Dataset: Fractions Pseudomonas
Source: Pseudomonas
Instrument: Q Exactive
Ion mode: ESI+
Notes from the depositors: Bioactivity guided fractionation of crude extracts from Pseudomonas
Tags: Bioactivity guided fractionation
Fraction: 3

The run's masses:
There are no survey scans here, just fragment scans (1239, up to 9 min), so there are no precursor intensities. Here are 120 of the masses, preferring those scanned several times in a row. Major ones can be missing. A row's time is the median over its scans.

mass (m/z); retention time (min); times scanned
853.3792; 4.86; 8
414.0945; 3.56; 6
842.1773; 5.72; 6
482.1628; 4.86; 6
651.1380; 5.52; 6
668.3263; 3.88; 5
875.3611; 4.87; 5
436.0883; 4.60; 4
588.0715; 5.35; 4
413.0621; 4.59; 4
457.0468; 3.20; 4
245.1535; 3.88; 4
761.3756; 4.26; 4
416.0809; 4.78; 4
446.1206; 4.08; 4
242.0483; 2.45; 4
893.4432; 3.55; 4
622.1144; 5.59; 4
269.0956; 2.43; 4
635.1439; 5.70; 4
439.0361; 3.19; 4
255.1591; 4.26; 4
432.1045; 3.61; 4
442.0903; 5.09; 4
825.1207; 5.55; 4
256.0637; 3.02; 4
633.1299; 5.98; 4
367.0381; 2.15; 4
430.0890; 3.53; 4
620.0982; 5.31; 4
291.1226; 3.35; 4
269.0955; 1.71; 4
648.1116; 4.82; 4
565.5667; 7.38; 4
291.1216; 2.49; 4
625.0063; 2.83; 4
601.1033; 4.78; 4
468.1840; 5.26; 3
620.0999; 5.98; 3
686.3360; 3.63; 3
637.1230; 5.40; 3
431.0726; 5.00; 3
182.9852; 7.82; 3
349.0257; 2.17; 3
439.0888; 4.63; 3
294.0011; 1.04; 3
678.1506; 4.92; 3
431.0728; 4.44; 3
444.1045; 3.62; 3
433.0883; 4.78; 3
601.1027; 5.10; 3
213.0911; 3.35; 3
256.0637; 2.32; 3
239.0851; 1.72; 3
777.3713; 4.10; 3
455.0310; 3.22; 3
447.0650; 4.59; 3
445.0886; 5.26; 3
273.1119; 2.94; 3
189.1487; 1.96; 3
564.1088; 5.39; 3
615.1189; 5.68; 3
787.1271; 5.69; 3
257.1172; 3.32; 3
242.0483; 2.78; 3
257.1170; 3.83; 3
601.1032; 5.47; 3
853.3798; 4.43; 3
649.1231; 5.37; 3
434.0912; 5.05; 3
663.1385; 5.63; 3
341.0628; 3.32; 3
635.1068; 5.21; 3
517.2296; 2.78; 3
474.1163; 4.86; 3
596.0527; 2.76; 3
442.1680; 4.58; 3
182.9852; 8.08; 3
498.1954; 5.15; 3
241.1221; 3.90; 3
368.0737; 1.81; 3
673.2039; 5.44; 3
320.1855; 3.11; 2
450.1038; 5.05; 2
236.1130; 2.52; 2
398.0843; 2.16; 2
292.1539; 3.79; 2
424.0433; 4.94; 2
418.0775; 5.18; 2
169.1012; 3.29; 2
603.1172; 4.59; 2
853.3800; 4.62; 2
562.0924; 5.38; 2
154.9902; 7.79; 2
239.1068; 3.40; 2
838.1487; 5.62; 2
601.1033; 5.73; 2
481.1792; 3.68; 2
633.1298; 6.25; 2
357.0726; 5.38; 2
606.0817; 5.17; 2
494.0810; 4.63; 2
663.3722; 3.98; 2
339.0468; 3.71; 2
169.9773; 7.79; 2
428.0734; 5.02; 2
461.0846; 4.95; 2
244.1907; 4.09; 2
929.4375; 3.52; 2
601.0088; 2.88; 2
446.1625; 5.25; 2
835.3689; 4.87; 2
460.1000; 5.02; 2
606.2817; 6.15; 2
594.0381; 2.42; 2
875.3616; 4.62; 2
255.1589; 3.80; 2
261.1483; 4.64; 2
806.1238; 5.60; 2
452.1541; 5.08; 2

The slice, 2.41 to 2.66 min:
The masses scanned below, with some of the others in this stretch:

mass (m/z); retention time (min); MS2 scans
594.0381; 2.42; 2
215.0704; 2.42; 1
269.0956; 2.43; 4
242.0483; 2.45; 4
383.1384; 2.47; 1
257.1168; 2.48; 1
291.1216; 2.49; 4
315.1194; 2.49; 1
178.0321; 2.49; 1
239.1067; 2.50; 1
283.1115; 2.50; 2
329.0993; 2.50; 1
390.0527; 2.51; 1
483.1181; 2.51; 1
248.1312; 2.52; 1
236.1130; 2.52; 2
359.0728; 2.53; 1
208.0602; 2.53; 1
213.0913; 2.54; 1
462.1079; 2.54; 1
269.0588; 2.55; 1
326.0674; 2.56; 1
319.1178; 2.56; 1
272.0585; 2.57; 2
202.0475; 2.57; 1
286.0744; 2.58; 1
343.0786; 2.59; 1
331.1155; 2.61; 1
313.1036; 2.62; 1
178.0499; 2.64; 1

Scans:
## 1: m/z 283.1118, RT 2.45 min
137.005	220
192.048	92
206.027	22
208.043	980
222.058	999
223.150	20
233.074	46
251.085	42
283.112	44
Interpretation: Ion formula probably C13H19N2O3S+.
Assigned peaks: 137.005: C7H5OS+ | 192.048: C10H10NOS+ (C3H9NO2 lost) | 208.043: C10H10NO2S+ (C3H9NO lost) | 222.058: C11H12NO2S+ (C2H7NO lost) | 233.074: C12H13N2OS+ | 251.085: C12H15N2O2S+ (CH4O lost) | 283.112: C13H19N2O3S+ precursor

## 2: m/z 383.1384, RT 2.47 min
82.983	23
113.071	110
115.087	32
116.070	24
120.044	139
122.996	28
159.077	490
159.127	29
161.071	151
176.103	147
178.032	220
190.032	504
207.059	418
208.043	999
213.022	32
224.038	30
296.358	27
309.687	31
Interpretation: Ion formula probably C16H23N4O5S+.
Assigned peaks: 113.071: C5H9N2O+ | 120.044: C7H6NO+ | 159.077: C6H11N2O3+ | 161.071: C9H9N2O+ | 176.103: C6H14N3O3+ | 178.032: C9H8NOS+ | 190.032: C10H8NOS+ | 207.059: C10H11N2OS+ | 208.043: C10H10NO2S+

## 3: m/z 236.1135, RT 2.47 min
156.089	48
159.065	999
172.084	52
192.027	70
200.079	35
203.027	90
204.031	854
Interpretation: [M+NH4]+ of C9H14O6; a weak lead is triacetin, CC(=O)OCC(COC(C)=O)OC(C)=O or something close to it.
Assigned peaks: 159.065: C7H11O4+ (C2H7NO2 lost)
Possible structures for C9H14O6 [M+NH4]+ (probability): 47% triacetin, CC(=O)OCC(COC(C)=O)OC(C)=O | 53% none of these

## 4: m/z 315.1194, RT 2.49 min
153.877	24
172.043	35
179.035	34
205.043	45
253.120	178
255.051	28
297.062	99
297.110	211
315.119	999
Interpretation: Ion formula probably C16H20NaO5+.
Assigned peaks: 179.035: C9H7O4+ | 253.120: C15H18NaO2+ (CH2O3 lost) | 297.110: C16H18NaO4+ (H2O lost) | 315.119: C16H20NaO5+ precursor
Possible structures for C16H20O5 [M+Na]+ (probability): 10% C=C1C(=O)OC2C1CCC(C)C1(O)C=C(CO)C(=O)C21C | 90% none of these

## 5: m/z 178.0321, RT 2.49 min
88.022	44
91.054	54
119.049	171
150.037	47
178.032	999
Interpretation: Ion formula probably C9H8NOS+.
Assigned peaks: 91.054: C7H7+ (C2HNOS lost) | 119.049: C8H7O+ (CHNS lost) | 150.037: C8H8NS+ (CO lost) | 178.032: C9H8NOS+ precursor

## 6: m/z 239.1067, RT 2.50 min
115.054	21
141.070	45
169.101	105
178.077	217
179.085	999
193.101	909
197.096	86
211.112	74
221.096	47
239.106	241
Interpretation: Composition C16H15O2+; not identified further.
Assigned peaks: 141.070: C11H9+ (C5H6O2 lost) | 169.101: C13H13+ (C3H2O2 lost) | 178.077: C14H10+• | 179.085: C14H11+ (C2H4O2 lost) | 193.101: C15H13+ (CH2O2 lost) | 197.096: C14H13O+ (C2H2O lost) | 211.112: C15H15O+ (CO lost) | 221.096: C16H13O+ (H2O lost) | 239.106: C16H15O2+ precursor

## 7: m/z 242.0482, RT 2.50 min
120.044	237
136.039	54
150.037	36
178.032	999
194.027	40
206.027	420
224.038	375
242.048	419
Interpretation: Ion C10H12NO4S+, likely [M+H]+ of C10H11NO4S; structure open.
Assigned peaks: 120.044: C7H6NO+ | 136.039: C7H6NO2+ | 178.032: C9H8NOS+ (CH2O2 + H2O lost) | 194.027: C9H8NO2S+ (CH4O2 lost) | 206.027: C10H8NO2S+ (2 H2O lost) | 224.038: C10H10NO3S+ (H2O lost) | 242.048: C10H12NO4S+ precursor
Possible structures for C10H11NO4S [M+H]+ (probability): 8% O=C(O)c1ccccc1NC(CS)C(=O)O (in silico) | 4% Oc1ccccc1C1=NC(O)(C(O)O)CS1 (in silico) | 88% none of these

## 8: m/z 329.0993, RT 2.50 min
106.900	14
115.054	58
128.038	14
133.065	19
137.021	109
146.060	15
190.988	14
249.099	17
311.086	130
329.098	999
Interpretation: Ion formula probably C16H18NaO6+.

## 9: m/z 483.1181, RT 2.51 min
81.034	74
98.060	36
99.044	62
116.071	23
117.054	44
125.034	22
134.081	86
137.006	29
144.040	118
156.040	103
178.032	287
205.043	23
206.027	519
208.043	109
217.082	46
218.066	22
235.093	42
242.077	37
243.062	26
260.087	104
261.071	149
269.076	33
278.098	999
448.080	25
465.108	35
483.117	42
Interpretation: Best formula C17H16F2N8O7 as [M+H]+; not identified further.
Assigned peaks: 81.034: C5H5O+ | 99.044: C5H7O2+ | 117.054: C5H9O3+ | 134.081: C5H12NO3+ | 144.040: C4H6N3O3+ | 156.040: C5H6N3O3+ | 483.117: C17H17F2N8O7+ precursor

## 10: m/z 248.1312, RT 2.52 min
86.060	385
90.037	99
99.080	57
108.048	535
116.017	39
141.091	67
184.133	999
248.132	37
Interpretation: Ion C11H22NO3S+; neutral C11H21NO3S, RDBE 2; structure open.
Assigned peaks: 86.060: C4H8NO+ | 90.037: C3H8NS+ | 99.080: C6H11O+ | 108.048: C3H10NOS+ | 141.091: C8H13O2+ | 184.133: C10H18NO2+ (CH4OS lost) | 248.132: C11H22NO3S+ precursor

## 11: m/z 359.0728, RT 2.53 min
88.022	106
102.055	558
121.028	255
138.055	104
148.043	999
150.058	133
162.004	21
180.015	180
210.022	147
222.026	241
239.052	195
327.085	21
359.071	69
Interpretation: Ion formula probably C14H19N2O5S2+. This ion alone may not settle the call.
Assigned peaks: 88.022: C3H6NS+ | 102.055: C4H8NO2+ | 121.028: C7H5O2+ | 138.055: C7H8NO2+ | 148.043: C5H10NO2S+ | 150.058: C5H12NO2S+ | 180.015: C5H10NO2S2+ | 210.022: C9H8NO3S+ | 222.026: C7H12NO3S2+ | 239.052: C7H15N2O3S2+ | 359.071: C14H19N2O5S2+ precursor

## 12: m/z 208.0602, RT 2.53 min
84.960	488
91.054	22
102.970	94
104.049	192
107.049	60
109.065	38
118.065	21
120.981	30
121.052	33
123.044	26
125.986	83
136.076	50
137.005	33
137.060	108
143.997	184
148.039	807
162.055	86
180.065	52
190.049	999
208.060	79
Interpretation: Ion C10H10NO4+, likely [M+H]+ of C10H9NO4; structure open.
Assigned peaks: 104.049: C7H6N+ | 107.049: C7H7O+ | 136.076: C8H10NO+ (C2O3 lost) | 137.060: C8H9O2+ (C2HNO2 lost) | 148.039: C8H6NO2+ (C2H4O2 lost) | 162.055: C9H8NO2+ (CH2O2 lost) | 180.065: C9H10NO3+ (CO lost) | 190.049: C10H8NO3+ (H2O lost) | 208.060: C10H10NO4+ precursor

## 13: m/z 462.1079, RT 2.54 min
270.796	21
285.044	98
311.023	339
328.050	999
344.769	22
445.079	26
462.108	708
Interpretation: Tentative formulas, best first: C18H24NO11S+, score 0.37. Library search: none.

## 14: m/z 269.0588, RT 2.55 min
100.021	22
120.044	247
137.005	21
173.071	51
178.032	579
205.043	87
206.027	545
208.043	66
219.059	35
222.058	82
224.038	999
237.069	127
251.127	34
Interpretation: Ion formula probably C11H13N2O4S+.
Assigned peaks: 120.044: C7H6NO+ | 173.071: C10H9N2O+ (CH4O3S lost) | 178.032: C9H8NOS+ (C2H5NO3 lost) | 205.043: C10H9N2OS+ (CH2O2 + H2O lost) | 206.027: C10H8NO2S+ (CH5NO2 lost) | 208.043: C10H10NO2S+ (CH3NO2 lost) | 224.038: C10H10NO3S+ (CH3NO lost)

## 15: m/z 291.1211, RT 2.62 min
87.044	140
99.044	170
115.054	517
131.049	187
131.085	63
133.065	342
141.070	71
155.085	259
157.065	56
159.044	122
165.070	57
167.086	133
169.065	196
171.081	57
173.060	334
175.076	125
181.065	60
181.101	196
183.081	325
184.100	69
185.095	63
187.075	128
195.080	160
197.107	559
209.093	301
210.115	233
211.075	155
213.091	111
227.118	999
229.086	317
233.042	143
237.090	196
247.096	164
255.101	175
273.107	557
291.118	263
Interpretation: Ion formula probably C16H19O5+. This scan alone may not settle the call.
Assigned peaks: 87.044: C4H7O2+ | 99.044: C5H7O2+ | 115.054: C9H7+ | 131.049: C9H7O+ | 131.085: C10H11+ | 133.065: C9H9O+ | 141.070: C11H9+ | 155.085: C12H11+ | 157.065: C11H9O+ | 159.044: C10H7O2+ | 165.070: C13H9+ | 167.086: C13H11+ | 169.065: C12H9O+ | 171.081: C12H11O+ | 173.060: C11H9O2+ | 175.076: C11H11O2+ | 181.065: C13H9O+ | 181.101: C14H13+ | 183.081: C13H11O+ | 185.095: C13H13O+ | 187.075: C12H11O2+ | 195.080: C14H11O+ | 211.075: C14H11O2+ | 213.091: C14H13O2+ (C2H6O3 lost) | 229.086: C14H13O3+ (C2H6O2 lost) | 237.090: C16H13O2+ (3 H2O lost) | 247.096: C14H15O4+ (C2H4O lost) | 255.101: C16H15O3+ (2 H2O lost)

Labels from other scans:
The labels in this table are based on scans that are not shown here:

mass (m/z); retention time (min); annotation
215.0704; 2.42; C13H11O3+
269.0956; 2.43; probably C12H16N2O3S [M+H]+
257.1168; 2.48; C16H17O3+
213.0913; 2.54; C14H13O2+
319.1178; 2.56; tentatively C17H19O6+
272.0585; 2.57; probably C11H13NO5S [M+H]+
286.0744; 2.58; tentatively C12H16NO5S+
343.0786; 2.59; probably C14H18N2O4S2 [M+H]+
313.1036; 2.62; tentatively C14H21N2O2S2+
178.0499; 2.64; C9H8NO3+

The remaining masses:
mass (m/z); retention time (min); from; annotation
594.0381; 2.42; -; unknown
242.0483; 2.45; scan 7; probably C10H11NO4S [M+H]+
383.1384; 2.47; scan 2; tentatively C16H23N4O5S+
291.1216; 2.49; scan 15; tentatively C16H19O5+
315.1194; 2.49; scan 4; tentatively C16H20NaO5+
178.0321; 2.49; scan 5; tentatively C9H8NOS+
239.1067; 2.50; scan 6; C16H15O2+
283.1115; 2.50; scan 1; tentatively C13H19N2O3S+
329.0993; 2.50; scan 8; tentatively C16H18NaO6+
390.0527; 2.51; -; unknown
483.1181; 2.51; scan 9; probably C17H16F2N8O7 [M+H]+
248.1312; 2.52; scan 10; C11H22NO3S+
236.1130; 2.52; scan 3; tentatively triacetin or an isomer, C9H14O6 [M+NH4]+
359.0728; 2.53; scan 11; tentatively C14H19N2O5S2+
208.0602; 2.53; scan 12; probably C10H9NO4 [M+H]+
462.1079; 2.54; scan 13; unknown
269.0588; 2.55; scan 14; tentatively C11H13N2O4S+
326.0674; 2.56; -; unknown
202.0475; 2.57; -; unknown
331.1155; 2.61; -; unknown